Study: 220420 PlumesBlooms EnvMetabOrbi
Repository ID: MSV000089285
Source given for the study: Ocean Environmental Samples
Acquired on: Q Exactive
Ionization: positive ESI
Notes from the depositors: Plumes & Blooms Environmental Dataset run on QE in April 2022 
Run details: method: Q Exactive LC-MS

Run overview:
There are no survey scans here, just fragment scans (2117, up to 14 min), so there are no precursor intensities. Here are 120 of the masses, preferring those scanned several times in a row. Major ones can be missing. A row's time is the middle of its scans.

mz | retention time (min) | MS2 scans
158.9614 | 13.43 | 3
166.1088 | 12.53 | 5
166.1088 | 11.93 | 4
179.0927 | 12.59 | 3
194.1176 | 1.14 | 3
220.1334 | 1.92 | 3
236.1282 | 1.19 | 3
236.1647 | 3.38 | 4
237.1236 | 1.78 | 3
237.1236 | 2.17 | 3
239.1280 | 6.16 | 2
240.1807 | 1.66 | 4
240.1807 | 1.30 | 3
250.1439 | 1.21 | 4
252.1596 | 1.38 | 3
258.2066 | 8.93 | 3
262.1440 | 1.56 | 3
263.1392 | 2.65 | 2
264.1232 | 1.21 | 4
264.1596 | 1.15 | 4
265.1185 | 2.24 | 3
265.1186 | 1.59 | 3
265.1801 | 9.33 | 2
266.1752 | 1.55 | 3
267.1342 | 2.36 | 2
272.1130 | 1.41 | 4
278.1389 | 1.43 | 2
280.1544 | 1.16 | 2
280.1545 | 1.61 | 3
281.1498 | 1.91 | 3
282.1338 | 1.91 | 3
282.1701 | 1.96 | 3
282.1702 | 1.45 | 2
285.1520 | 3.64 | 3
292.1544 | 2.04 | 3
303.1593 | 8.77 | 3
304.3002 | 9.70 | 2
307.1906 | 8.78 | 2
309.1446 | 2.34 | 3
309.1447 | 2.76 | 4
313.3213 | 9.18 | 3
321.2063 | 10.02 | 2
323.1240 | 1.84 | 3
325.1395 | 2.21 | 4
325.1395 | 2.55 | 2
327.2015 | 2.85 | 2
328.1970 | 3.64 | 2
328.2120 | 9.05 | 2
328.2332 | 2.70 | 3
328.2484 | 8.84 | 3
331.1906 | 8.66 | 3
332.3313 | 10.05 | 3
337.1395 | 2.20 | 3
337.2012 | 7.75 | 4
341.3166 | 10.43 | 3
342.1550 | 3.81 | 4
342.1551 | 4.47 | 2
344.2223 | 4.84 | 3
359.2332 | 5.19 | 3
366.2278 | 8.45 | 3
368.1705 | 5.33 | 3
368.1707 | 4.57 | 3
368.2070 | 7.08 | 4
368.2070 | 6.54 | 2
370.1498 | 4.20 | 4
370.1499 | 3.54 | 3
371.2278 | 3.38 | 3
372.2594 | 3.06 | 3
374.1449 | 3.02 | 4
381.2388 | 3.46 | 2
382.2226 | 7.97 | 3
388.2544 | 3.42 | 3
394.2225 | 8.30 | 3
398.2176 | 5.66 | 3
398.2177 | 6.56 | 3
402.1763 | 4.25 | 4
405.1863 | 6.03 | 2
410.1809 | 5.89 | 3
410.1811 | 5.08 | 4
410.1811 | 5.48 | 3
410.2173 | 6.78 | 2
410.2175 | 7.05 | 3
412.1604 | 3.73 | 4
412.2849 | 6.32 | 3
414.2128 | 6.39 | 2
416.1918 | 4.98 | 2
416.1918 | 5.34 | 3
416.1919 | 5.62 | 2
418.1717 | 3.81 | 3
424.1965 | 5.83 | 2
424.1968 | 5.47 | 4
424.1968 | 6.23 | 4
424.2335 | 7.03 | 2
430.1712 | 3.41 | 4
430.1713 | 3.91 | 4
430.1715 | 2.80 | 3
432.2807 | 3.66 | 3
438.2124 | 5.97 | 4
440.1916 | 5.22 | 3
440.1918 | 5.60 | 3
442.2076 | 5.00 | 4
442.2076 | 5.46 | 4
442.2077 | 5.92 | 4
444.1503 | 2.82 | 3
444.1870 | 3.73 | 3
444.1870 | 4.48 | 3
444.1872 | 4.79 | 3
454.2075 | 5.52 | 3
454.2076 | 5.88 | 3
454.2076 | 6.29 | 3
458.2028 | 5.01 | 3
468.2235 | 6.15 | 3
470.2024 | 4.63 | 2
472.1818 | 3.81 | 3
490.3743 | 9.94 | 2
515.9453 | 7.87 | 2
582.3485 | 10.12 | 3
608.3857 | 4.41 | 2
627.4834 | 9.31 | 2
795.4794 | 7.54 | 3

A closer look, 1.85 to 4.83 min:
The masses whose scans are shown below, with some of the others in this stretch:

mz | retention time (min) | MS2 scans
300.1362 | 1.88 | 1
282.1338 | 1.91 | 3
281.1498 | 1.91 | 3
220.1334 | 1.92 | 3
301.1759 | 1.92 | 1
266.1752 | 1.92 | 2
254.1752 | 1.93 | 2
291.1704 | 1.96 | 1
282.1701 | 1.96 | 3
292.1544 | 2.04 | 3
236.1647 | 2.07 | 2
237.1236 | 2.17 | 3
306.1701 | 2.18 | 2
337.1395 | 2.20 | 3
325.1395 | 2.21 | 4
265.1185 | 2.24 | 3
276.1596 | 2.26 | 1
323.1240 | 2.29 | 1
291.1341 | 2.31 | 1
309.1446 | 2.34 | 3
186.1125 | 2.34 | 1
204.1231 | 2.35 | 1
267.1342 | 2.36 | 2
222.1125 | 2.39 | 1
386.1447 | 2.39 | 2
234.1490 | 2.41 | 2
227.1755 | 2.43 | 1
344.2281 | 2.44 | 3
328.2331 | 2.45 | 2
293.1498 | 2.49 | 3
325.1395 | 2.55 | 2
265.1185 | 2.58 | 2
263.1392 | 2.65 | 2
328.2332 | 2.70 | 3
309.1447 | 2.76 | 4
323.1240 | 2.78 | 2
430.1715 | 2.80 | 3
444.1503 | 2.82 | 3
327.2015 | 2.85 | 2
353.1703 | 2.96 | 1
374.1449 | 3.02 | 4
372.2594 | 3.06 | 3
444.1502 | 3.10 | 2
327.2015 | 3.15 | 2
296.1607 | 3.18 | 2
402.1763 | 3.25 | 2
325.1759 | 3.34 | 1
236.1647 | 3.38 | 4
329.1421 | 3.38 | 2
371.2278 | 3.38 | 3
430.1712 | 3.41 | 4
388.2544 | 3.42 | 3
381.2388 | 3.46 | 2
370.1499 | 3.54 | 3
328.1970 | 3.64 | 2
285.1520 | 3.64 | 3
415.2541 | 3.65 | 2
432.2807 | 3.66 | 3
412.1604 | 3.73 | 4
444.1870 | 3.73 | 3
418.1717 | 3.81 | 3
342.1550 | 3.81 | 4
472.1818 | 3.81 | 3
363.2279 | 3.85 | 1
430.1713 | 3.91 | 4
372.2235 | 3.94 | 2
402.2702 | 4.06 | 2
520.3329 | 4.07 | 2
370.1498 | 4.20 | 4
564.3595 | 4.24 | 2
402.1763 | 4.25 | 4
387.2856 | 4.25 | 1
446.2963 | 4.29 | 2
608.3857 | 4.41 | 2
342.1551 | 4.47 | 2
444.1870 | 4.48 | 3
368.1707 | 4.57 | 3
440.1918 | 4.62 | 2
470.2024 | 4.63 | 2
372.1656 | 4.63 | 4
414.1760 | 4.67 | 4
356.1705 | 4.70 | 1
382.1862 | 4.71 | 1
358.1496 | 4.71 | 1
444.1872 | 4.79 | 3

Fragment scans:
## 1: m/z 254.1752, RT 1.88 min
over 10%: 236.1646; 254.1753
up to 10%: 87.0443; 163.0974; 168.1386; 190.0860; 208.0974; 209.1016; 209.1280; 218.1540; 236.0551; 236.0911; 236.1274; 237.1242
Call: Tentative composition C14H24NO3+.

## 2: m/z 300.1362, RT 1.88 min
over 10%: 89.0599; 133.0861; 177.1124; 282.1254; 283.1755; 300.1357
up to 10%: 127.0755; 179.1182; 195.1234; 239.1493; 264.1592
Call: Precursor loses H2O to 282.1254. Low-mass fragments fit 133.0861 C6H13O3+, 127.0755 C7H11O2+, 89.0599 C4H9O2+. Formula: undetermined. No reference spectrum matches.

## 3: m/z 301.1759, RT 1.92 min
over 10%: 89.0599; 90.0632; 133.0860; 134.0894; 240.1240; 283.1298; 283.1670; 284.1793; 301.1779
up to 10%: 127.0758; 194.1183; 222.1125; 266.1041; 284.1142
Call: Tentative composition C14H25N2O5+. This spectrum alone may not be enough to confirm it.

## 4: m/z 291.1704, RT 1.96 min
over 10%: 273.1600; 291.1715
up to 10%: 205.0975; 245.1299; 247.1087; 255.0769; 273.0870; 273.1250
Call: [M+H]+ of C16H22N2O3; a weak lead is Procaterol, CCC(NC(C)C)C(O)c1ccc(O)c2nc(O)ccc12 or something close to it.
Fragment ions:
291.1715 C16H23N2O3+ precursor
273.1600 C16H21N2O2+
Possible structures for C16H22N2O3 [M+H]+ (probability):
38% Procaterol, CCC(NC(C)C)C(O)c1ccc(O)c2nc(O)ccc12
3% CC1CC23NC4CCN2C(=O)CCC32C(CC(=O)C42)C1O (in silico)
59% none of these

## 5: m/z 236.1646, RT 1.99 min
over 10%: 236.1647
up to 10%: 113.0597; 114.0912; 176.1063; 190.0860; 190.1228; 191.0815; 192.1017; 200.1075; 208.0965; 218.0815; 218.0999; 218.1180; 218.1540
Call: Ion formula C14H22NO2+; adduct and structure open.

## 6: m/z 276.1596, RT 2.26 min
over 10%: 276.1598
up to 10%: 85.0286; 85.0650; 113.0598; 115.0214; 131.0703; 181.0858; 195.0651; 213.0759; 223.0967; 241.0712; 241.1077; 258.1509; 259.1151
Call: Ion formula C16H22NO3+; adduct and structure open.
Fragment ions:
276.1598 C16H22NO3+ precursor
181.0858 C10H13O3+
131.0703 C6H11O3+
113.0598 C6H9O2+
85.0650 C5H9O+
85.0286 C4H5O2+

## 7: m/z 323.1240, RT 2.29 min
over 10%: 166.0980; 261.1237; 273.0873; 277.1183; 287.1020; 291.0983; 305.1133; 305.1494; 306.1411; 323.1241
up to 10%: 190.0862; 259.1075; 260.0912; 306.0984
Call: Ion formula C15H19N2O6+; adduct and structure open.
Fragment ions:
323.1241 C15H19N2O6+ precursor
306.0984 C15H16NO6+
305.1133 C15H17N2O5+
291.0983 C14H15N2O5+
287.1020 C15H15N2O4+
277.1183 C14H17N2O4+
273.0873 C14H13N2O4+
261.1237 C14H17N2O3+
260.0912 C14H14NO4+
259.1075 C14H15N2O3+
190.0862 C11H12NO2+

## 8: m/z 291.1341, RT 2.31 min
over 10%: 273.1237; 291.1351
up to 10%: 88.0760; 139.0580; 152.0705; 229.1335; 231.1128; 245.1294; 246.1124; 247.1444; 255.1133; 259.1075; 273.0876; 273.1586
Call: Ion formula C15H19N2O4+; adduct and structure open.
Fragment ions:
291.1351 C15H19N2O4+ precursor
273.1237 C15H17N2O3+
259.1075 C14H15N2O3+
255.1133 C15H15N2O2+
247.1444 C14H19N2O2+
246.1124 C14H16NO3+
245.1294 C14H17N2O2+
231.1128 C13H15N2O2+
229.1335 C14H17N2O+
152.0705 C8H10NO2+
88.0760 C4H10NO+

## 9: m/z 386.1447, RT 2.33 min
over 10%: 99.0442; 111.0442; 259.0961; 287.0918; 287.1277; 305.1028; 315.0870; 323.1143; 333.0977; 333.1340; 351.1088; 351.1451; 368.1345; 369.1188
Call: Ion formula C17H24NO9+; adduct and structure open.
Fragment ions:
369.1188 C17H21O9+
368.1345 C17H22NO8+
351.1088 C17H19O8+
333.0977 C17H17O7+
315.0870 C17H15O6+
305.1028 C16H17O6+
287.0918 C16H15O5+
259.0961 C15H15O4+
111.0442 C6H7O2+
99.0442 C5H7O2+

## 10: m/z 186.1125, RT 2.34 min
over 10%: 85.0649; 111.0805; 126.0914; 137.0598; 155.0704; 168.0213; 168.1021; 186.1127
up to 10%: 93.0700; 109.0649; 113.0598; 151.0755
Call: Ion formula C9H16NO3+; adduct and structure open.
Fragment ions:
186.1127 C9H16NO3+ precursor
168.1021 C9H14NO2+
155.0704 C8H11O3+
151.0755 C9H11O2+
137.0598 C8H9O2+
126.0914 C7H12NO+
113.0598 C6H9O2+
111.0805 C7H11O+
109.0649 C7H9O+
93.0700 C7H9+
85.0649 C5H9O+

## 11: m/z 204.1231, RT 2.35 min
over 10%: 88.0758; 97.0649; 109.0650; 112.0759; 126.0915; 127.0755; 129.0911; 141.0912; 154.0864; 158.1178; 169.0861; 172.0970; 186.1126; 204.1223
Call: Ion formula C9H18NO4+; adduct and structure open.
Fragment ions:
204.1223 C9H18NO4+ precursor
186.1126 C9H16NO3+
172.0970 C8H14NO3+
169.0861 C9H13O3+
158.1178 C8H16NO2+
154.0864 C8H12NO2+
141.0912 C8H13O2+
129.0911 C7H13O2+
127.0755 C7H11O2+
109.0650 C7H9O+
97.0649 C6H9O+

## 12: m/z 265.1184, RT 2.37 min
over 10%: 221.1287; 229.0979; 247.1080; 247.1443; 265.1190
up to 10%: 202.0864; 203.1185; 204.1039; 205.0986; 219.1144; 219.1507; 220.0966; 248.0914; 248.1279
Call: Ion formula C13H17N2O4+; adduct and structure open.
Fragment ions:
265.1190 C13H17N2O4+ precursor
248.0914 C13H14NO4+
247.1080 C13H15N2O3+
229.0979 C13H13N2O2+
221.1287 C12H17N2O2+
220.0966 C12H14NO3+
203.1185 C12H15N2O+
202.0864 C12H12NO2+

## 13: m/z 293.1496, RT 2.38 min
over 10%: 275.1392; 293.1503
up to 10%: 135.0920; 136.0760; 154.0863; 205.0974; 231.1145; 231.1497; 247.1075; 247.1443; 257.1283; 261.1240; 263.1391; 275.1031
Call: Ion formula C15H21N2O4+; adduct and structure open.
Fragment ions:
293.1503 C15H21N2O4+ precursor
275.1392 C15H19N2O3+
263.1391 C14H19N2O3+
261.1240 C14H17N2O3+
257.1283 C15H17N2O2+
247.1443 C14H19N2O2+
247.1075 C13H15N2O3+
231.1497 C14H19N2O+
205.0974 C11H13N2O2+
154.0863 C8H12NO2+
136.0760 C8H10NO+
135.0920 C8H11N2+

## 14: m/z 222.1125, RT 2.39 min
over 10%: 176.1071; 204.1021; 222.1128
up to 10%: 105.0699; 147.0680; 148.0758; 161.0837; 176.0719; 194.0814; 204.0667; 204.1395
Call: C12H16NO3+; most likely C12H15NO3 as [M+H]+. No structure assigned.
Fragment ions:
222.1128 C12H16NO3+ precursor
204.1021 C12H14NO2+
176.1071 C11H14NO+
148.0758 C9H10NO+
147.0680 C9H9NO+•

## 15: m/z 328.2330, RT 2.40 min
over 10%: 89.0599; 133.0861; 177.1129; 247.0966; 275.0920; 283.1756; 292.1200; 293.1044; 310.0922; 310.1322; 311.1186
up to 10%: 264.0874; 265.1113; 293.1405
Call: C14H34NO7+; most likely C14H30O7 as [M+NH4]+. No structure assigned.
Fragment ions:
283.1756 C12H27O7+
177.1129 C8H17O4+
133.0861 C6H13O3+
89.0599 C4H9O2+

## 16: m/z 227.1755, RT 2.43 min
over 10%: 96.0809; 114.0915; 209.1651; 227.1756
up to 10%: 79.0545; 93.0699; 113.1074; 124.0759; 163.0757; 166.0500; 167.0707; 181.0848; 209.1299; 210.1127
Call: Ion formula C12H23N2O2+; adduct and structure open.
Fragment ions:
227.1756 C12H23N2O2+ precursor
209.1651 C12H21N2O+
124.0759 C7H10NO+
114.0915 C6H12NO+
113.1074 C6H13N2+
96.0809 C6H10N+
93.0699 C7H9+
79.0545 C6H7+

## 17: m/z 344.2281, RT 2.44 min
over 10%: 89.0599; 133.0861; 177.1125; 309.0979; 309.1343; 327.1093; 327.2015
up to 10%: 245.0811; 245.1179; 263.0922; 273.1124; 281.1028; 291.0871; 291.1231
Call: [M+NH4]+ of C14H30O8: heptaethylene glycol, OCCOCCOCCOCCOCCOCCOCCO, or an isomer much like it.
Fragment ions:
327.2015 C14H31O8+
177.1125 C8H17O4+
133.0861 C6H13O3+
89.0599 C4H9O2+
Possible structures for C14H30O8 [M+NH4]+ (probability):
15% heptaethylene glycol, OCCOCCOCCOCCOCCOCCOCCO
85% none of these

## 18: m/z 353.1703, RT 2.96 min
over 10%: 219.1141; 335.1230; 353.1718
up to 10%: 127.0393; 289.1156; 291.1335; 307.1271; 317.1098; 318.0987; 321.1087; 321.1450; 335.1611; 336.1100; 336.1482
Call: Precursor loses H2O to 335.1611, CH4O to 321.1450. Low-mass fragments fit 127.0393 C6H7O3+. Formula: undetermined. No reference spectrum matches.

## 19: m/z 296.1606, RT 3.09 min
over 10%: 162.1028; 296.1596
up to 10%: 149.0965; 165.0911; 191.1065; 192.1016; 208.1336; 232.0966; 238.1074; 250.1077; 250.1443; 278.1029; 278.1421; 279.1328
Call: Ion formula C14H22N3O4+; adduct and structure open. Another ion of the same compound would help confirm this.
Fragment ions:
296.1596 C14H22N3O4+ precursor
250.1077 C13H16NO4+
238.1074 C12H16NO4+
232.0966 C13H14NO3+
208.1336 C12H18NO2+
192.1016 C11H14NO2+
191.1065 C12H15O2+
165.0911 C10H13O2+
162.1028 C9H12N3+
149.0965 C10H13O+

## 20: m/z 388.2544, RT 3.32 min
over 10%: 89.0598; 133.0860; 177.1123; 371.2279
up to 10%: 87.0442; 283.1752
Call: Best structure, with high confidence: Octaethylene glycol, OCCOCCOCCOCCOCCOCCOCCOCCO (C16H34O9, [M+NH4]+).
Fragment ions:
371.2279 C16H35O9+
177.1123 C8H17O4+
133.0860 C6H13O3+
89.0598 C4H9O2+
Possible structures for C16H34O9 [M+NH4]+ (probability):
91% Octaethylene glycol, OCCOCCOCCOCCOCCOCCOCCOCCO
9% none of these

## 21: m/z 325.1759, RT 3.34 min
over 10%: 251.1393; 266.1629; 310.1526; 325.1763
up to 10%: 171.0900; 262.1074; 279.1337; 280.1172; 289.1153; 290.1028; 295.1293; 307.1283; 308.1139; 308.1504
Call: Tentative composition C16H25N2O5+.
Fragment ions:
325.1763 C16H25N2O5+ precursor
310.1526 C15H22N2O5+•
308.1504 C16H22NO5+
295.1293 C14H19N2O5+
279.1337 C14H19N2O4+
266.1629 C14H22N2O3+•
262.1074 C14H16NO4+
251.1393 C13H19N2O3+

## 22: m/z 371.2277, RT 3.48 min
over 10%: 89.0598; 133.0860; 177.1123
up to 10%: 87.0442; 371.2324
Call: Comes out with scan 20, and together they fit one molecule, C16H34O9, as [M+NH4]+ there and [M+H]+ here. So this ion is probably C16H35O9+.
Fragment ions:
371.2324 C16H35O9+ precursor
177.1123 C8H17O4+
133.0860 C6H13O3+
89.0598 C4H9O2+
87.0442 C4H7O2+

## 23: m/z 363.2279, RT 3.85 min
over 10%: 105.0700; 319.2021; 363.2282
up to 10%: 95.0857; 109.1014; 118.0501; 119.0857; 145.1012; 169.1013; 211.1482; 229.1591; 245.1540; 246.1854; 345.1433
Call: Ion formula C20H31N2O4+; adduct and structure open.
Fragment ions:
363.2282 C20H31N2O4+ precursor
319.2021 C18H27N2O3+
246.1854 C16H24NO+
245.1540 C16H21O2+
229.1591 C16H21O+
211.1482 C16H19+
169.1013 C13H13+
145.1012 C11H13+
119.0857 C9H11+
118.0501 C4H8NO3+
109.1014 C8H13+
105.0700 C8H9+
95.0857 C7H11+

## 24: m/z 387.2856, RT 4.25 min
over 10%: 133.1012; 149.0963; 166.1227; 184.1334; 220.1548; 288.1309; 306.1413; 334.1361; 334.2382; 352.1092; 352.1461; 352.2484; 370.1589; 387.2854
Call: Ion formula C20H39N2O5+; adduct and structure open.
Fragment ions:
387.2854 C20H39N2O5+ precursor
352.2484 C20H34NO4+
334.2382 C20H32NO3+
220.1548 C10H22NO4+
184.1334 C10H18NO2+
166.1227 C10H16NO+
149.0963 C10H13O+
133.1012 C10H13+

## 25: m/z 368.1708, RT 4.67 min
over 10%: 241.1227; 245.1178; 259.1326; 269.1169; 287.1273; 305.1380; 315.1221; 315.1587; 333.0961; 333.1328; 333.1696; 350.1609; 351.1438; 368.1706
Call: Ion formula C18H26NO7+; adduct and structure open.
Fragment ions:
368.1706 C18H26NO7+ precursor
351.1438 C18H23O7+
350.1609 C18H24NO6+
333.1328 C18H21O6+
315.1221 C18H19O5+
305.1380 C17H21O5+
287.1273 C17H19O4+
269.1169 C17H17O3+
259.1326 C16H19O3+
245.1178 C15H17O3+
241.1227 C16H17O2+

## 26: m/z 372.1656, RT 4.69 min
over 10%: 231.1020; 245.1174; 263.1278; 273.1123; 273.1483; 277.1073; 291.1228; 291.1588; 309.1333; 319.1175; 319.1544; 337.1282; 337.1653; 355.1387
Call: C17H26NO8+; most likely C17H22O8 as [M+NH4]+. No structure assigned.
Fragment ions:
355.1387 C17H23O8+
337.1282 C17H21O7+
319.1175 C17H19O6+
309.1333 C16H21O6+
291.1228 C16H19O5+
277.1073 C15H17O5+
273.1123 C16H17O4+
263.1278 C15H19O4+
245.1174 C15H17O3+
231.1020 C14H15O3+

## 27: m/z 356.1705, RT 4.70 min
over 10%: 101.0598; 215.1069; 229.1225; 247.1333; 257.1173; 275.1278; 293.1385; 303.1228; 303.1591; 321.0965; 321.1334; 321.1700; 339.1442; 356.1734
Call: C17H26NO7+; most likely C17H22O7 as [M+NH4]+. No structure assigned.
Fragment ions:
356.1734 C17H26NO7+ precursor
339.1442 C17H23O7+
321.1334 C17H21O6+
303.1228 C17H19O5+
293.1385 C16H21O5+
275.1278 C16H19O4+
257.1173 C16H17O3+
247.1333 C15H19O3+
229.1225 C15H17O2+
215.1069 C14H15O2+
101.0598 C5H9O2+

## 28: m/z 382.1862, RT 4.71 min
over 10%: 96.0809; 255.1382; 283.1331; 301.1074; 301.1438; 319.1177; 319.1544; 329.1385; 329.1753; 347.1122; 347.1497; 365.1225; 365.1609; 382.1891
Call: Ion formula C19H28NO7+; adduct and structure open.
Fragment ions:
382.1891 C19H28NO7+ precursor
365.1609 C19H25O7+
347.1497 C19H23O6+
329.1385 C19H21O5+
319.1544 C18H23O5+
319.1177 C17H19O6+
301.1438 C18H21O4+
301.1074 C17H17O5+
283.1331 C18H19O3+
255.1382 C17H19O2+

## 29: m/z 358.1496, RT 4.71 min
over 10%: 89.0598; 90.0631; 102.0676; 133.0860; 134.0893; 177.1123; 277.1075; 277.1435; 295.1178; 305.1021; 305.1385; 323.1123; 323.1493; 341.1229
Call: C16H24NO8+; most likely C16H20O8 as [M+NH4]+. No structure assigned.
Fragment ions:
341.1229 C16H21O8+
323.1123 C16H19O7+
305.1021 C16H17O6+
295.1178 C15H19O6+
277.1075 C15H17O5+
177.1123 C8H17O4+
133.0860 C6H13O3+
89.0598 C4H9O2+

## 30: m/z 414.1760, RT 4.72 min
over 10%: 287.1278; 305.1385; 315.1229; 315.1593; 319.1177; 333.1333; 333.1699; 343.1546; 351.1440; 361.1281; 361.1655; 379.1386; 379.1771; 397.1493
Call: C19H28NO9+; most likely C19H24O9 as [M+NH4]+. No structure assigned.
Fragment ions:
397.1493 C19H25O9+
379.1386 C19H23O8+
361.1281 C19H21O7+
351.1440 C18H23O7+
333.1333 C18H21O6+
319.1177 C17H19O6+
315.1229 C18H19O5+
305.1385 C17H21O5+
287.1278 C17H19O4+

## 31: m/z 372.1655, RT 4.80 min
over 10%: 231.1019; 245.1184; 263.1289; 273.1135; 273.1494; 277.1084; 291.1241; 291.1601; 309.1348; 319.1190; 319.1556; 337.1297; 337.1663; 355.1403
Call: C17H26NO8+; most likely C17H22O8 as [M+NH4]+. No structure assigned.

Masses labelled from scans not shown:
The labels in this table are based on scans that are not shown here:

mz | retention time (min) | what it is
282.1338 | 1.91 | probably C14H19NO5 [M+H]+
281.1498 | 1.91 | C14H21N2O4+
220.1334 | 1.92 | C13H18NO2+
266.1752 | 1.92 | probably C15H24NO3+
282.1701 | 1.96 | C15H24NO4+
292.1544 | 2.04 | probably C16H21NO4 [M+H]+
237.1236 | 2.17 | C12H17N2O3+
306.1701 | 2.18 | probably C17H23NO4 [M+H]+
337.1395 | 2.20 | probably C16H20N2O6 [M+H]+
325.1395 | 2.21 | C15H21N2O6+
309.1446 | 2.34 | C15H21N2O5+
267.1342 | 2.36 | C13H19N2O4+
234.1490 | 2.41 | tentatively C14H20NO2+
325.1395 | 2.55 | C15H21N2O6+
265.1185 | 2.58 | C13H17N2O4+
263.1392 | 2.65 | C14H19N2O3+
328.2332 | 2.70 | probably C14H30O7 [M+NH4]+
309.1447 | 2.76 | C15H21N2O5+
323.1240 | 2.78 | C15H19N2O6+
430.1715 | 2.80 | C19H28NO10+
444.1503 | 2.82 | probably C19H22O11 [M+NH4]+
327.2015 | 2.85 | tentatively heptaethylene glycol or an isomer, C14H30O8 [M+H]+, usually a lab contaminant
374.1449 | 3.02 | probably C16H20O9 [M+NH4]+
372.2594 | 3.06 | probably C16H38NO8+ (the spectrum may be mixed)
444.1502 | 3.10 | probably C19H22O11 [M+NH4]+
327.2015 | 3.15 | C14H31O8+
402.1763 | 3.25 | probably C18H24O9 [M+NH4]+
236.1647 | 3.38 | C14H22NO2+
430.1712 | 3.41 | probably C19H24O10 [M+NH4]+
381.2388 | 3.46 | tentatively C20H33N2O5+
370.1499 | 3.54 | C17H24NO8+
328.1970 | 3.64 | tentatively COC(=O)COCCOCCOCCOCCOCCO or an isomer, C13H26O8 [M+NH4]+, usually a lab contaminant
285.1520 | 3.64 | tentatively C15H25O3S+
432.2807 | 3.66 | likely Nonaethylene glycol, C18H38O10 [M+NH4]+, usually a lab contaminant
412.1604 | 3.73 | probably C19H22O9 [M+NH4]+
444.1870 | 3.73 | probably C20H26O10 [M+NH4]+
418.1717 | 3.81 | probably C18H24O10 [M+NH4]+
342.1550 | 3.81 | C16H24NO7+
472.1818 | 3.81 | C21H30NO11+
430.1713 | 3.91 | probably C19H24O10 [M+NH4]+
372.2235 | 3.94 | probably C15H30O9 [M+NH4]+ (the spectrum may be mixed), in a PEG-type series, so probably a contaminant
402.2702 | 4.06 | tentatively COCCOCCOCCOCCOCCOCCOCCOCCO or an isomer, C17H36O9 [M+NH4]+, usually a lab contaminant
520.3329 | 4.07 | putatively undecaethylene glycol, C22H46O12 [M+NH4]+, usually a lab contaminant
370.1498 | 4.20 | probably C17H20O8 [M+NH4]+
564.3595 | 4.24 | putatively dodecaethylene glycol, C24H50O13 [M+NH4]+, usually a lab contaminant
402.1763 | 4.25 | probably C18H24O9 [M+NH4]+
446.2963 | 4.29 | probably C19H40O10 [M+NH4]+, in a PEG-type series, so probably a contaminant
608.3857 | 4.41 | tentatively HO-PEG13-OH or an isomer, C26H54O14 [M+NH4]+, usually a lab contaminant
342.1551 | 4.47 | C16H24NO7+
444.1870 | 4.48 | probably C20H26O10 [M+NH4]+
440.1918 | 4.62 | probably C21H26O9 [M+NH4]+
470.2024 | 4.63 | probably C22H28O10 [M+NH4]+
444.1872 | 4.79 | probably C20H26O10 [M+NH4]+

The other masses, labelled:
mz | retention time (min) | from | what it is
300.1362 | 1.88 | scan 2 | no label
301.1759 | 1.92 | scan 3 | tentatively C14H25N2O5+
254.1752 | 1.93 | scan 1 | tentatively C14H24NO3+
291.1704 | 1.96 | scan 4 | tentatively Procaterol or an isomer, C16H22N2O3 [M+H]+
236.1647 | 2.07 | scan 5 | probably C14H22NO2+
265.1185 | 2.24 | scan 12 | C13H17N2O4+
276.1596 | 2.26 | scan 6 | C16H22NO3+
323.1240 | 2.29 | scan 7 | C15H19N2O6+
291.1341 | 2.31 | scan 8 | C15H19N2O4+
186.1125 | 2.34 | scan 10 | C9H16NO3+
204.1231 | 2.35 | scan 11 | C9H18NO4+
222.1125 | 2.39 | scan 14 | probably C12H15NO3 [M+H]+
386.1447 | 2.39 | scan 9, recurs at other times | C17H24NO9+ (perhaps background, or a peak's tail)
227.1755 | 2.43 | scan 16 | C12H23N2O2+
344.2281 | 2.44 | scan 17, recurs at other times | heptaethylene glycol or an isomer, C14H30O8 [M+NH4]+, usually a lab contaminant (perhaps background, or a peak's tail)
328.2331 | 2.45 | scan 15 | probably C14H30O7 [M+NH4]+
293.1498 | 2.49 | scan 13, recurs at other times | C15H21N2O4+ (perhaps background, or a peak's tail)
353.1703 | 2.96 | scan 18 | no label
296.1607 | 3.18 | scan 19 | probably C14H22N3O4+
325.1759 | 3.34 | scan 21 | tentatively C16H25N2O5+
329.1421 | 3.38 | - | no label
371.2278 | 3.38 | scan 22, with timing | probably [M+H]+ of the molecule that gives 388.2544 (Octaethylene glycol), usually a lab contaminant
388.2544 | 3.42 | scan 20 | Octaethylene glycol, C16H34O9 [M+NH4]+, usually a lab contaminant
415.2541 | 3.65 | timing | probably [M+H]+ of the molecule that gives 432.2807 (likely Nonaethylene glycol), usually a lab contaminant
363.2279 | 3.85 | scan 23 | C20H31N2O4+
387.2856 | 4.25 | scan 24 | C20H39N2O5+
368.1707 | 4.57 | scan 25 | C18H26NO7+
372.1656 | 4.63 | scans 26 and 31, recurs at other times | probably C17H22O8 [M+NH4]+ (perhaps background, or a peak's tail)
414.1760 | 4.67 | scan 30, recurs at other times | probably C19H24O9 [M+NH4]+ (perhaps background, or a peak's tail)
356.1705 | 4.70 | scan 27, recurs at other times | probably C17H22O7 [M+NH4]+ (perhaps background, or a peak's tail)
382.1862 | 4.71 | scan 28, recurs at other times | C19H28NO7+ (perhaps background, or a peak's tail)
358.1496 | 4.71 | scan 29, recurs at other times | probably C16H20O8 [M+NH4]+ (perhaps background, or a peak's tail)

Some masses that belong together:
- At 3.42 min, 2 masses probably come from one molecule, Octaethylene glycol (C16H34O9), usually a lab contaminant: 388.2544 [M+NH4]+ and 371.2278 [M+H]+.
- At 3.66 min, 2 masses probably come from one molecule, likely Nonaethylene glycol (C18H38O10), usually a lab contaminant: 432.2807 [M+NH4]+ and 415.2541 [M+H]+.